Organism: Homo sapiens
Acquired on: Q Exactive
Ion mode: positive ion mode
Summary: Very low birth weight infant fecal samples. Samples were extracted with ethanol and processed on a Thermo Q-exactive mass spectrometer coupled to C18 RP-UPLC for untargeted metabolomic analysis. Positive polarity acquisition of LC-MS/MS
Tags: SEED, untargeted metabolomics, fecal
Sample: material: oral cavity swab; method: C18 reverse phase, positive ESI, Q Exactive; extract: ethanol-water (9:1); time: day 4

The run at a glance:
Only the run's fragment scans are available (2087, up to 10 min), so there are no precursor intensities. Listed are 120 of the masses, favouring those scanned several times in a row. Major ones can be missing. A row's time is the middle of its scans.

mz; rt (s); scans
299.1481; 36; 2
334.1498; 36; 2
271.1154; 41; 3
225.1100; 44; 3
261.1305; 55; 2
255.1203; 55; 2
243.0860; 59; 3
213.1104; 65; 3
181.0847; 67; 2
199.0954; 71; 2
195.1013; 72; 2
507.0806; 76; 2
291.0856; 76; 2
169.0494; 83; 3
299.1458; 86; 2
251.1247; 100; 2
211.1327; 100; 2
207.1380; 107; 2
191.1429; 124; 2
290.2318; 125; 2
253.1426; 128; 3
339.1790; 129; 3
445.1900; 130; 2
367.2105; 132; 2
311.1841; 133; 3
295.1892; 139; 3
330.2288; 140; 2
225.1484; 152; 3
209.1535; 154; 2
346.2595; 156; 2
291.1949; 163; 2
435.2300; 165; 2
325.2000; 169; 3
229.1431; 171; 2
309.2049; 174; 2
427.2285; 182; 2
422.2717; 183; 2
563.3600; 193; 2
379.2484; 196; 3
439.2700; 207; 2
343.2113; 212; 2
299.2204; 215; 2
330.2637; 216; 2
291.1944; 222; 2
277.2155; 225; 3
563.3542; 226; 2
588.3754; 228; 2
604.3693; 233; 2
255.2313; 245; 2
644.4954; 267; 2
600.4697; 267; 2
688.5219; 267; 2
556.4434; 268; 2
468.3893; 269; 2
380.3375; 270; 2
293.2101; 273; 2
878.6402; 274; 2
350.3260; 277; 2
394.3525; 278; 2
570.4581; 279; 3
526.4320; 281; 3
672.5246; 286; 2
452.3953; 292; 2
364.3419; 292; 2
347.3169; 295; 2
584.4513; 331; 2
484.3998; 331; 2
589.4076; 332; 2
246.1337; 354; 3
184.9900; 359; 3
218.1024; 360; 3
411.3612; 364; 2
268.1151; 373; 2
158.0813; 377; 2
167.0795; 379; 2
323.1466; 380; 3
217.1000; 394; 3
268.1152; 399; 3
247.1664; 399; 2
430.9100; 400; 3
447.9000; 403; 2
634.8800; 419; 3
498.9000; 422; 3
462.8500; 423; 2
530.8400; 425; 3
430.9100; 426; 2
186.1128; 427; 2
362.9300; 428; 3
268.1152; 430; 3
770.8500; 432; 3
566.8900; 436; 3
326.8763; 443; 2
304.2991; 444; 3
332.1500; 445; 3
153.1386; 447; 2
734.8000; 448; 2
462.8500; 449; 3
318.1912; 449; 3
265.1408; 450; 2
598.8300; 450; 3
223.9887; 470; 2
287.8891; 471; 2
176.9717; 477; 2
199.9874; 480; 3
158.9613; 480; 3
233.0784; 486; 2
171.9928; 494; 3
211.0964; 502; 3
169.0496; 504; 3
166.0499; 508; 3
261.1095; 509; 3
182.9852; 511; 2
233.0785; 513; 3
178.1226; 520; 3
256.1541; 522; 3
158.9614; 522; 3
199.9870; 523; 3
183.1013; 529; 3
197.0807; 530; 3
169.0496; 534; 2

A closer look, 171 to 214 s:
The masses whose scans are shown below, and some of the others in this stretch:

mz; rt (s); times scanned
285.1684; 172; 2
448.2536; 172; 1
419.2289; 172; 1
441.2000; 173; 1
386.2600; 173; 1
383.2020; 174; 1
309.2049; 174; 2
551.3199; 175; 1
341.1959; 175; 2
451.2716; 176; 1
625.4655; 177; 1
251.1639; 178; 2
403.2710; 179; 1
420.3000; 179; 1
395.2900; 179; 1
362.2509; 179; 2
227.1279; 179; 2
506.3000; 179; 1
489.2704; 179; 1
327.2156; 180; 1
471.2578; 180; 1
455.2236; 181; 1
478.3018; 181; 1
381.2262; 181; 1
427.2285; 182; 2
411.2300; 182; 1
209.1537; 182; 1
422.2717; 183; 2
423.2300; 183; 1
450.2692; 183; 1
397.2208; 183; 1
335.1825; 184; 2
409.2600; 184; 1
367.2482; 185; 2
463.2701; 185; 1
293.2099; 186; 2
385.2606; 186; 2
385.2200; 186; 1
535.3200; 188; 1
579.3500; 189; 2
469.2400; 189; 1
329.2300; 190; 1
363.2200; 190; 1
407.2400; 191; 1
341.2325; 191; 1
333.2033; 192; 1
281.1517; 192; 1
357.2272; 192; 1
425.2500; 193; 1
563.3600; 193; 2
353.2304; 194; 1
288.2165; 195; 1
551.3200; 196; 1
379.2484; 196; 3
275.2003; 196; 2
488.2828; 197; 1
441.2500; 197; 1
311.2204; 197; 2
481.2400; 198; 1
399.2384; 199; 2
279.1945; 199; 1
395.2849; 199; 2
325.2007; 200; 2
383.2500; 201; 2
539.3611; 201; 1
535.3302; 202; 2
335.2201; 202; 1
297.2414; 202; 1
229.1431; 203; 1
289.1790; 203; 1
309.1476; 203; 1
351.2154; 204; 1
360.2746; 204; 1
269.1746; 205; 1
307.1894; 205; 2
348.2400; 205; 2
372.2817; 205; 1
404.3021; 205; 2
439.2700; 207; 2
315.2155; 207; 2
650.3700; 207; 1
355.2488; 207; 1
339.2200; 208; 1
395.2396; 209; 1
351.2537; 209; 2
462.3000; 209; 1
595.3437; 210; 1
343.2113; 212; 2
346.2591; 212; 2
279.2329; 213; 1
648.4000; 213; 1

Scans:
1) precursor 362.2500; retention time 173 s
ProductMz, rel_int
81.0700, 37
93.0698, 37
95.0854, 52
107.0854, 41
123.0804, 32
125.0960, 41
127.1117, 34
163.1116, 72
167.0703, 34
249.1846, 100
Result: C18H36NO6+; most likely C18H32O6 as [M+NH4]+. No structure assigned. Confidence 0.80.
Peak formulas, by exact mass: 81.0700 C6H9+ | 93.0698 C7H9+ | 95.0854 C7H11+ | 107.0854 C8H11+ | 127.1117 C8H15O+ | 163.1116 C11H15O+ | 167.0703 C9H11O3+ | 249.1846 C16H25O2+

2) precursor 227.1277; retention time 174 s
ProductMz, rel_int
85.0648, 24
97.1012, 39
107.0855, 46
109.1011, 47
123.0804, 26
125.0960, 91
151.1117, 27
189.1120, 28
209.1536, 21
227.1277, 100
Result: C12H19O4+; most likely C12H18O4 as [M+H]+. No structure assigned. Confidence 0.75.
Peak formulas, by exact mass: 85.0648 C5H9O+ | 97.1012 C7H13+ | 107.0855 C8H11+ | 109.1011 C8H13+ | 151.1117 C10H15O+ | 189.1120 C9H17O4+ | 227.1277 precursor

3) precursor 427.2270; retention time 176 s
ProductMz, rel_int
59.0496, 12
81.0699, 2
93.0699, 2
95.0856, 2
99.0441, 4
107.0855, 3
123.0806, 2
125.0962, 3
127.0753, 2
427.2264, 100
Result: Tentative formulas, best first: C29H31O3+, score 0.29; C17H35N2O10+, score 0.13. Fragments with one fitting formula: 107.0855 C8H11+, 95.0856 C7H11+, 93.0699 C7H9+, 81.0699 C6H9+, 59.0496 C3H7O+.

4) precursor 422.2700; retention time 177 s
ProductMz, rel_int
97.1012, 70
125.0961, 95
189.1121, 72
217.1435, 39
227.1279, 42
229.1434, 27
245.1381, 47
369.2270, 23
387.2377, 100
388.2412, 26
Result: Fragments with one fitting formula: 97.1012 C7H13+.

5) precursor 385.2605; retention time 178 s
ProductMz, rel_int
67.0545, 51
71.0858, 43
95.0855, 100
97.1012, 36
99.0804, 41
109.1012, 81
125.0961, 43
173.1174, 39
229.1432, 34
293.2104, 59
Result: Best ion formula, uncertain: C21H37O6+. Confidence 0.56.
Peak formulas, by exact mass: 67.0545 C5H7+ | 71.0858 C5H11+ | 95.0855 C7H11+ | 97.1012 C7H13+ | 99.0804 C6H11O+ | 109.1012 C8H13+ | 173.1174 C9H17O3+ | 229.1432 C12H21O4+ | 293.2104 C18H29O3+

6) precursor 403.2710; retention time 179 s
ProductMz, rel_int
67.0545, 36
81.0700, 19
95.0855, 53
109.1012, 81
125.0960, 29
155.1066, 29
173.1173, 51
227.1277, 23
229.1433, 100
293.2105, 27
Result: C21H39O7+; most likely C21H38O7 as [M+H]+. No structure assigned. Confidence 0.77.
Peak formulas, by exact mass: 67.0545 C5H7+ | 81.0700 C6H9+ | 95.0855 C7H11+ | 109.1012 C8H13+ | 155.1066 C9H15O2+ | 173.1173 C9H17O3+ | 227.1277 C12H19O4+ | 229.1433 C12H21O4+ | 293.2105 C18H29O3+

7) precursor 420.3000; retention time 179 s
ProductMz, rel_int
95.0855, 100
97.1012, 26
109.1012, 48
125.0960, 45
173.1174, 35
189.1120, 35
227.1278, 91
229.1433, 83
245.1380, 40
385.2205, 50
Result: Comes out with scan 6, and together they fit one molecule, C21H38O7, as [M+H]+ there and [M+NH4]+ here. Without that clue: Fragments with one fitting formula: 109.1012 C8H13+, 97.1012 C7H13+, 95.0855 C7H11+.

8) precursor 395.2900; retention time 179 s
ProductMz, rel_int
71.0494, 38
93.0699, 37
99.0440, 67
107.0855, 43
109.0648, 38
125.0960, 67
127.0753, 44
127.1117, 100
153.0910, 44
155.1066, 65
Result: Fragments with one fitting formula: 107.0855 C8H11+, 93.0699 C7H9+.

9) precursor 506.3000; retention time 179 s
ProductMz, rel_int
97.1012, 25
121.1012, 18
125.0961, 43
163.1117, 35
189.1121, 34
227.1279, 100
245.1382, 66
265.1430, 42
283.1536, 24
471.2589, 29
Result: Best ion formula, uncertain: C24H44NO10+. Confidence 0.81.
Peak formulas, by exact mass: 97.1012 C7H13+ | 163.1117 C11H15O+ | 189.1121 C9H17O4+ | 227.1279 C12H19O4+ | 245.1382 C12H21O5+ | 265.1430 C15H21O4+ | 283.1536 C15H23O5+ | 471.2589 C24H39O9+

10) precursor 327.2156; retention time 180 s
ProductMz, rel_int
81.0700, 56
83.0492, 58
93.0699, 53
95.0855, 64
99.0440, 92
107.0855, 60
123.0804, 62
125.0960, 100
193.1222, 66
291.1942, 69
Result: Comes out with scan 1, and the two masses fit one molecule, C18H32O6, as [M+NH4]+ there and [M+H-H2O]+ here. The ion is then C18H31O5+.
Peak formulas, by exact mass: 81.0700 C6H9+ | 83.0492 C5H7O+ | 93.0699 C7H9+ | 95.0855 C7H11+ | 107.0855 C8H11+ | 193.1222 C12H17O2+

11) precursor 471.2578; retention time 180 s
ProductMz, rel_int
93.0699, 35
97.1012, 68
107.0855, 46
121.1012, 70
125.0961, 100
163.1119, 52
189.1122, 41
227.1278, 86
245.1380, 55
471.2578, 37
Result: Best ion formula, uncertain: C24H39O9+. Confidence 0.88.
Peak formulas, by exact mass: 93.0699 C7H9+ | 97.1012 C7H13+ | 107.0855 C8H11+ | 163.1119 C11H15O+ | 189.1122 C9H17O4+ | 227.1278 C12H19O4+ | 245.1380 C12H21O5+ | 471.2578 precursor

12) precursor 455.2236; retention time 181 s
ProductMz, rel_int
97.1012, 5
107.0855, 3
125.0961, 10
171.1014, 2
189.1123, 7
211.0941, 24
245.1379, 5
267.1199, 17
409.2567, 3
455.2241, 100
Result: Best ion formula, uncertain: C21H36NaO9+.
Peak formulas, by exact mass: 97.1012 C7H13+ | 107.0855 C8H11+ | 171.1014 C9H15O3+ | 189.1123 C9H17O4+ | 211.0941 C9H16NaO4+ | 245.1379 C12H21O5+ | 267.1199 C12H20NaO5+ | 455.2241 precursor

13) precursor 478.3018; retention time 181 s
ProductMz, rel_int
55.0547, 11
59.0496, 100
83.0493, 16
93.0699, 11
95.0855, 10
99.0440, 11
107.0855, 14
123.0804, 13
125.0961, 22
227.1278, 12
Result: C23H44NO9+; most likely C23H40O9 as [M+NH4]+. No structure assigned. Confidence 0.87.
Peak formulas, by exact mass: 55.0547 C4H7+ | 59.0496 C3H7O+ | 83.0493 C5H7O+ | 93.0699 C7H9+ | 95.0855 C7H11+ | 99.0440 C5H7O2+ | 107.0855 C8H11+ | 227.1278 C12H19O4+

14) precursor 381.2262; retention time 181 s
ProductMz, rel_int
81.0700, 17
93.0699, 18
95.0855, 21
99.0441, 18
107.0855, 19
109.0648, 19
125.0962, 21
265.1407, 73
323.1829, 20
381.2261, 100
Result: Best ion formula, uncertain: C21H33O6+. A better scan would help confirm this. Confidence 0.86.
Peak formulas, by exact mass: 81.0700 C6H9+ | 93.0699 C7H9+ | 95.0855 C7H11+ | 99.0441 C5H7O2+ | 107.0855 C8H11+ | 109.0648 C7H9O+ | 381.2261 precursor

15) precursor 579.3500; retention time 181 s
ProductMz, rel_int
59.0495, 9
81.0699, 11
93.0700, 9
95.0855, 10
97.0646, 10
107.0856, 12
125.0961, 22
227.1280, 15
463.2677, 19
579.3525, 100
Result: Tentative formulas, best first: C32H51O9+, score 0.20. Fragments with one fitting formula: 107.0856 C8H11+, 95.0855 C7H11+, 93.0700 C7H9+, 81.0699 C6H9+, 59.0495 C3H7O+.

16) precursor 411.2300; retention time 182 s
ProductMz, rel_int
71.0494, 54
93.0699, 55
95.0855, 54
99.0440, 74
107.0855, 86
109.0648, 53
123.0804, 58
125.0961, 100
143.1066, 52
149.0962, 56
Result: Tentative formulas, best first: C29H31O2+, score 0.22. Fragments with one fitting formula: 107.0855 C8H11+, 95.0855 C7H11+, 93.0699 C7H9+.

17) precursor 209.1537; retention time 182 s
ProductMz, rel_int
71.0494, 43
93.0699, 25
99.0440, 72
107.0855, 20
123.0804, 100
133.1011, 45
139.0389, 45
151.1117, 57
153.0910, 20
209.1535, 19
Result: C13H21O2+; most likely C13H20O2 as [M+H]+. No structure assigned. Confidence 0.79.
Candidates for C13H20O2 [M+H]+, with the chance of each: CC(=O)C=CC12OC1(C)CCCC2(C)C (0.11) | 3,5,5-trimethyl-4-(3-oxobutyl)cyclohex-2-en-1-one, CC(=O)CCC1C(C)=CC(=O)CC1(C)C (0.09) | something else (0.80)
Peak formulas, by exact mass: 71.0494 C4H7O+ | 93.0699 C7H9+ | 99.0440 C5H7O2+ | 107.0855 C8H11+ | 151.1117 C10H15O+ | 153.0910 C9H13O2+ | 209.1535 precursor

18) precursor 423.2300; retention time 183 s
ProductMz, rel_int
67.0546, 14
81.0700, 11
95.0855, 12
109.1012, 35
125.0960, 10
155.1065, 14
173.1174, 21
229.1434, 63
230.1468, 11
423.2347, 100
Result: Fragments with one fitting formula: 109.1012 C8H13+, 95.0855 C7H11+, 81.0700 C6H9+, 67.0546 C5H7+.

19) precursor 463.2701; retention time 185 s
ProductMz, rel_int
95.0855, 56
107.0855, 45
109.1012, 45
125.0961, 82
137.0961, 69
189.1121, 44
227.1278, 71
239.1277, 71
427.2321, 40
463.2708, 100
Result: Tentative formulas, best first: C26H39O7+, score 0.27. Fragments with one fitting formula: 109.1012 C8H13+, 107.0855 C8H11+, 95.0855 C7H11+.

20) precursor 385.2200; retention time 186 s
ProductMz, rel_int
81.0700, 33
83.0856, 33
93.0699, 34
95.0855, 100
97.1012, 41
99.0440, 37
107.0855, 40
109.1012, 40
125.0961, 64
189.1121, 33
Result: The ion is C20H33O7+. Another ion of the same compound would help confirm this. Confidence 0.92.
Peak formulas, by exact mass: 81.0700 C6H9+ | 83.0856 C6H11+ | 93.0699 C7H9+ | 95.0855 C7H11+ | 97.1012 C7H13+ | 99.0440 C5H7O2+ | 107.0855 C8H11+ | 109.1012 C8H13+ | 189.1121 C9H17O4+

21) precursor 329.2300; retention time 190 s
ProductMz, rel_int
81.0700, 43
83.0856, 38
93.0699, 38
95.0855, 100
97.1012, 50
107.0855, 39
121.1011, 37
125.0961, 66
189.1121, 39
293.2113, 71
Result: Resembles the [M+H]+ spectrum of FA 18:2;O (m/z 297.2424); the precursor differs by +O2. 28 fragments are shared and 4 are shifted. Likely C18H32O5, observed as [M+H]+. Treat the relationship as a lead only.
Peak formulas, by exact mass: 81.0700 C6H9+ | 83.0856 C6H11+ | 93.0699 C7H9+ | 95.0855 C7H11+ | 97.1012 C7H13+ | 107.0855 C8H11+ | 189.1121 C9H17O4+ | 293.2113 C18H29O3+

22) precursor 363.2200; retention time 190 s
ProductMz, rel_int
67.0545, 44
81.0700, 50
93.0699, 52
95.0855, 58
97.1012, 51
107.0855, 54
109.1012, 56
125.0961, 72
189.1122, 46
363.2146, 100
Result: Tentative formulas, best first: C18H35O5S+, score 0.17. Fragments with one fitting formula: 109.1012 C8H13+, 107.0855 C8H11+, 97.1012 C7H13+, 95.0855 C7H11+, 93.0699 C7H9+, 81.0700 C6H9+, 67.0545 C5H7+.

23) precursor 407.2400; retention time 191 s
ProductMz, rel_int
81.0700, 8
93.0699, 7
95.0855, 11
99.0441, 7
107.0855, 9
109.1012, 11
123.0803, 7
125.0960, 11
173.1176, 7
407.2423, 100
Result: Best ion formula, uncertain: C21H36NaO6+. Another ion of the same compound would help confirm this. Confidence 0.61.
Peak formulas, by exact mass: 81.0700 C6H9+ | 93.0699 C7H9+ | 95.0855 C7H11+ | 99.0441 C5H7O2+ | 107.0855 C8H11+ | 109.1012 C8H13+ | 173.1176 C9H17O3+ | 407.2423 precursor

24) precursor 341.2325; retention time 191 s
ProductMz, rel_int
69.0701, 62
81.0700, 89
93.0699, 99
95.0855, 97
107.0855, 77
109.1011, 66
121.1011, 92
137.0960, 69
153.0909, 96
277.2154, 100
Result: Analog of FA 18:3;O; mass difference +46.0055, +CH2O2. (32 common, 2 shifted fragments) Ion C19H33O5+, neutral C19H32O5. Treat the relationship as a lead only.
Peak formulas, by exact mass: 69.0701 C5H9+ | 81.0700 C6H9+ | 93.0699 C7H9+ | 95.0855 C7H11+ | 107.0855 C8H11+ | 109.1011 C8H13+ | 137.0960 C9H13O+ | 153.0909 C9H13O2+ | 277.2154 C18H29O2+

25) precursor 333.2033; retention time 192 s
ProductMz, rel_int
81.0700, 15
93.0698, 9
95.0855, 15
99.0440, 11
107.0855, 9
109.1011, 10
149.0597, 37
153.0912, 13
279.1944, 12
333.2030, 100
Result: The ion is C18H30NaO4+. Another ion of the same compound would help confirm this. Confidence 0.90.
Peak formulas, by exact mass: 81.0700 C6H9+ | 93.0698 C7H9+ | 95.0855 C7H11+ | 99.0440 C5H7O2+ | 107.0855 C8H11+ | 109.1011 C8H13+ | 149.0597 C9H9O2+ | 153.0912 C9H13O2+ | 333.2030 precursor

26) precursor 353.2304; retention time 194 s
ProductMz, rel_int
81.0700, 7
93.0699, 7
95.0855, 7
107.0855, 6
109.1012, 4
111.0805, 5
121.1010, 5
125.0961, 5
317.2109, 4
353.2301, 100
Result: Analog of Sterebin A (CC(=O)C=CC1C(C)(O)C(O)C(O)C2C(C)(C)CCCC21C); mass difference +42.0106, +C2H2O. 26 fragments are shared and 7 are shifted. Ion C20H33O5+, neutral C20H32O5. The scaffold is a hypothesis.
Peak formulas, by exact mass: 81.0700 C6H9+ | 93.0699 C7H9+ | 95.0855 C7H11+ | 107.0855 C8H11+ | 109.1012 C8H13+ | 111.0805 C7H11O+ | 353.2301 precursor

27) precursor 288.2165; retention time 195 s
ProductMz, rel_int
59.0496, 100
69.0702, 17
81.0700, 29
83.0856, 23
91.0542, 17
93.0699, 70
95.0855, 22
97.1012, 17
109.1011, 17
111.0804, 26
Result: C15H30NO4+; most likely C15H26O4 as [M+NH4]+. No structure assigned. Confidence 0.99.
Peak formulas, by exact mass: 59.0496 C3H7O+ | 69.0702 C5H9+ | 81.0700 C6H9+ | 83.0856 C6H11+ | 91.0542 C7H7+ | 93.0699 C7H9+ | 95.0855 C7H11+ | 97.1012 C7H13+ | 109.1011 C8H13+ | 111.0804 C7H11O+

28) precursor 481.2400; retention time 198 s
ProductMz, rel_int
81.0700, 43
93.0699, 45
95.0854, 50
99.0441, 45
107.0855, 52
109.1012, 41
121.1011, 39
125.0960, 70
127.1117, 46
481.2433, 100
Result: The ion is C23H38NaO9+. Another ion of the same compound would help confirm this. Confidence 0.94.
Peak formulas, by exact mass: 81.0700 C6H9+ | 93.0699 C7H9+ | 95.0854 C7H11+ | 99.0441 C5H7O2+ | 107.0855 C8H11+ | 109.1012 C8H13+ | 127.1117 C8H15O+ | 481.2433 precursor

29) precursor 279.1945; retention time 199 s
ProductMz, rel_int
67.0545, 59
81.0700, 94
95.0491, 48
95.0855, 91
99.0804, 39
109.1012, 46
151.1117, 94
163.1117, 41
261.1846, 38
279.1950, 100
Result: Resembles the [M+H]+ spectrum of FA 18:3;O (m/z 295.2268); the precursor differs by -CH4. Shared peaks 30, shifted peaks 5. Formula C17H26O3, [M+H]+. The formula is firmer than the structure.
Peak formulas, by exact mass: 67.0545 C5H7+ | 81.0700 C6H9+ | 95.0491 C6H7O+ | 95.0855 C7H11+ | 99.0804 C6H11O+ | 109.1012 C8H13+ | 151.1117 C10H15O+ | 163.1117 C11H15O+ | 261.1846 C17H25O2+ | 279.1950 precursor

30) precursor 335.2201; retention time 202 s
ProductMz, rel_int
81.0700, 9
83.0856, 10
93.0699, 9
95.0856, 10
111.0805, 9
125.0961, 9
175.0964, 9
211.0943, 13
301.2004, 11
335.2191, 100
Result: The ion is C18H32NaO4+. Another ion of the same compound would help confirm this. Confidence 0.92.
Peak formulas, by exact mass: 81.0700 C6H9+ | 83.0856 C6H11+ | 93.0699 C7H9+ | 95.0856 C7H11+ | 111.0805 C7H11O+ | 175.0964 C8H15O4+ | 211.0943 C9H16NaO4+ | 335.2191 precursor

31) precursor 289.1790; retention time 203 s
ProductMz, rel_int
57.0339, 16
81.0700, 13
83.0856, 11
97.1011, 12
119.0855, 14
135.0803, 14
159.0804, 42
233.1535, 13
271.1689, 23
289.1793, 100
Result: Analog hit: FA 18:3;O2 | [M+H-H2O]+ | delta -4.0313 | -H4. (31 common, 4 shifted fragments) That gives C18H25O3+. Treat the relationship as a lead only.
Peak formulas, by exact mass: 57.0339 C3H5O+ | 81.0700 C6H9+ | 83.0856 C6H11+ | 97.1011 C7H13+ | 119.0855 C9H11+ | 159.0804 C11H11O+ | 271.1689 C18H23O2+ | 289.1793 precursor

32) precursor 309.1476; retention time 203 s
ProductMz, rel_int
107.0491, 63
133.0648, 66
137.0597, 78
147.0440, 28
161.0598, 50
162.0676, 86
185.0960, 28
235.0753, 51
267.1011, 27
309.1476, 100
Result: The ion is C20H21O3+. Confidence 0.98.
Peak formulas, by exact mass: 107.0491 C7H7O+ | 133.0648 C9H9O+ | 137.0597 C8H9O2+ | 147.0440 C9H7O2+ | 161.0598 C10H9O2+ | 162.0676 C10H10O2+• | 185.0960 C13H13O+ | 235.0753 C16H11O2+ | 267.1011 C17H15O3+ | 309.1476 precursor

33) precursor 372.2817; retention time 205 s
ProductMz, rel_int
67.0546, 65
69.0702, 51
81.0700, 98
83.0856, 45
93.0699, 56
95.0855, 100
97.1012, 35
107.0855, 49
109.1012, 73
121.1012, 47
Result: Fragments with one fitting formula: 109.1012 C8H13+, 107.0855 C8H11+, 97.1012 C7H13+, 95.0855 C7H11+, 93.0699 C7H9+, 83.0856 C6H11+, 81.0700 C6H9+, 69.0702 C5H9+, 67.0546 C5H7+.

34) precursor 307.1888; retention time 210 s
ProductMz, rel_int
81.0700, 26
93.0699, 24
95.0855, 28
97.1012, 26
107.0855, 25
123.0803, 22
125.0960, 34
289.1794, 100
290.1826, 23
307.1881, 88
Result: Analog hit: FA 18:2;O3 | [M+H-2H2O]+ | delta +13.9793 | +O -H2. 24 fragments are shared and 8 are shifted. Ion formula C18H27O4+. The link is tentative.
Peak formulas, by exact mass: 81.0700 C6H9+ | 93.0699 C7H9+ | 95.0855 C7H11+ | 97.1012 C7H13+ | 107.0855 C8H11+ | 289.1794 C18H25O3+ | 307.1881 precursor

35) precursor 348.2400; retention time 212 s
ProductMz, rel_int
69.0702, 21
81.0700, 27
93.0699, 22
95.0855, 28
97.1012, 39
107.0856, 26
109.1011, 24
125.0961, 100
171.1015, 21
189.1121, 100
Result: C17H34NO6+; most likely C17H30O6 as [M+NH4]+. No structure assigned. Confidence 0.93.
Peak formulas, by exact mass: 69.0702 C5H9+ | 81.0700 C6H9+ | 93.0699 C7H9+ | 95.0855 C7H11+ | 97.1012 C7H13+ | 107.0856 C8H11+ | 109.1011 C8H13+ | 171.1015 C9H15O3+ | 189.1121 C9H17O4+

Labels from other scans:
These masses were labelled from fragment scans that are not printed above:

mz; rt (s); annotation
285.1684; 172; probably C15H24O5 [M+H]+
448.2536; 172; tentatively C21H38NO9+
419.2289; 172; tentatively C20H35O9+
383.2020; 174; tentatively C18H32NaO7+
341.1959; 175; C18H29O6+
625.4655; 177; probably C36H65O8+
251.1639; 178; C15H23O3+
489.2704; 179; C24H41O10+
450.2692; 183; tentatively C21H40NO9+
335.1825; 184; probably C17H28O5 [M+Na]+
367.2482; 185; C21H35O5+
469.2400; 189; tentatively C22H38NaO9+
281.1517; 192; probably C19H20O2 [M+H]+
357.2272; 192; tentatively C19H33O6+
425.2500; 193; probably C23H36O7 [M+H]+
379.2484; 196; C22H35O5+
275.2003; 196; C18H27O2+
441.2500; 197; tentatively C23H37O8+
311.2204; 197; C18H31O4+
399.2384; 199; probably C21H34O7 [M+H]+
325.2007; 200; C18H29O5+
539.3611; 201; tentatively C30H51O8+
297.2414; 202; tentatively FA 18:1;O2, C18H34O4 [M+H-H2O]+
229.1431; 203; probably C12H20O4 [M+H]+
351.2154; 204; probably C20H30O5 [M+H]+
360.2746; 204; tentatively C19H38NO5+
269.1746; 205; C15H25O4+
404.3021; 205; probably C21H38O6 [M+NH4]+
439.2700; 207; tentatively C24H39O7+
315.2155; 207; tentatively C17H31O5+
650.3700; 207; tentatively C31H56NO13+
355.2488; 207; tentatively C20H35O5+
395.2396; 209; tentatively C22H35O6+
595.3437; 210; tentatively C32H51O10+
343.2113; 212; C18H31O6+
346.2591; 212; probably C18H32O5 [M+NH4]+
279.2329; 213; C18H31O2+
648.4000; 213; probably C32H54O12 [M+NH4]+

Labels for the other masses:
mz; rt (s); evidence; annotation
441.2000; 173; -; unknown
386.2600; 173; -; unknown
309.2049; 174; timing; probably [M+H-2H2O]+ of the molecule that gives 362.2509 (C18H32O6)
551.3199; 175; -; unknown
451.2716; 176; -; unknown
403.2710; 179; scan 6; probably C21H38O7 [M+H]+
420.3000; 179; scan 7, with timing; probably [M+NH4]+ of the molecule that gives 403.2710 (C21H38O7)
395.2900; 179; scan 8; unknown
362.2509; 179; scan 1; probably C18H32O6 [M+NH4]+
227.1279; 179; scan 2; probably C12H18O4 [M+H]+
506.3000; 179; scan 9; tentatively C24H44NO10+
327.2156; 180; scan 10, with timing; probably [M+H-H2O]+ of the molecule that gives 362.2509 (C18H32O6)
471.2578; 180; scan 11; tentatively C24H39O9+
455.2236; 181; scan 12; tentatively C21H36NaO9+
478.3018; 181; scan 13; probably C23H40O9 [M+NH4]+
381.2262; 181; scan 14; tentatively C21H33O6+
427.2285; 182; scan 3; unknown
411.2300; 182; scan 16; unknown
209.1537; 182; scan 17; probably C13H20O2 [M+H]+
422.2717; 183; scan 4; unknown
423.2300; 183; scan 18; unknown
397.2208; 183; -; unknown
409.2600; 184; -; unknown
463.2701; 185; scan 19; unknown
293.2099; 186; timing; probably [M+H-2H2O]+ of the molecule that gives 329.2300 (C18H32O5)
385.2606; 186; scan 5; tentatively C21H37O6+
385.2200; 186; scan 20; probably C20H33O7+
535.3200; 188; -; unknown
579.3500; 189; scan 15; unknown
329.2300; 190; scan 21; probably C18H32O5 [M+H]+
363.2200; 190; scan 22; unknown
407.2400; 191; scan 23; tentatively C21H36NaO6+
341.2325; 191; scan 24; C19H33O5+
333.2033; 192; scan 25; probably C18H30NaO4+
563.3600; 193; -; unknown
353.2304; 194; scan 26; C20H33O5+
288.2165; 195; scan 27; probably C15H26O4 [M+NH4]+
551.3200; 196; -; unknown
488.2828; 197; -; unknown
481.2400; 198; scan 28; probably C23H38NaO9+
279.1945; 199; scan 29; probably C17H26O3 [M+H]+
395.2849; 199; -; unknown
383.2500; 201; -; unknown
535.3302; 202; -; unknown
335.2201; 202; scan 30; probably C18H32NaO4+
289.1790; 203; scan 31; C18H25O3+
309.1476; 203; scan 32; C20H21O3+
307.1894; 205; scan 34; C18H27O4+
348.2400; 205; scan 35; probably C17H30O6 [M+NH4]+
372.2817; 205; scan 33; unknown
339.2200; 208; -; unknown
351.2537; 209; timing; probably [M+H-2H2O]+ of the molecule that gives 404.3021 (C21H38O6)
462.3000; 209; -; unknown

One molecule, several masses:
- At 179 s, 2 masses probably come from one molecule, C21H38O7: 403.2710 [M+H]+ and 420.3000 [M+NH4]+.
- At 179 s, 3 masses probably come from one molecule, C18H32O6: 362.2509 [M+NH4]+, 327.2156 [M+H-H2O]+ and 309.2049 [M+H-2H2O]+.
- At 190 s, 2 masses probably come from one molecule, C18H32O5: 329.2300 [M+H]+ and 293.2099 [M+H-2H2O]+.
- At 205 s, 2 masses probably come from one molecule, C21H38O6: 404.3021 [M+NH4]+ and 351.2537 [M+H-2H2O]+.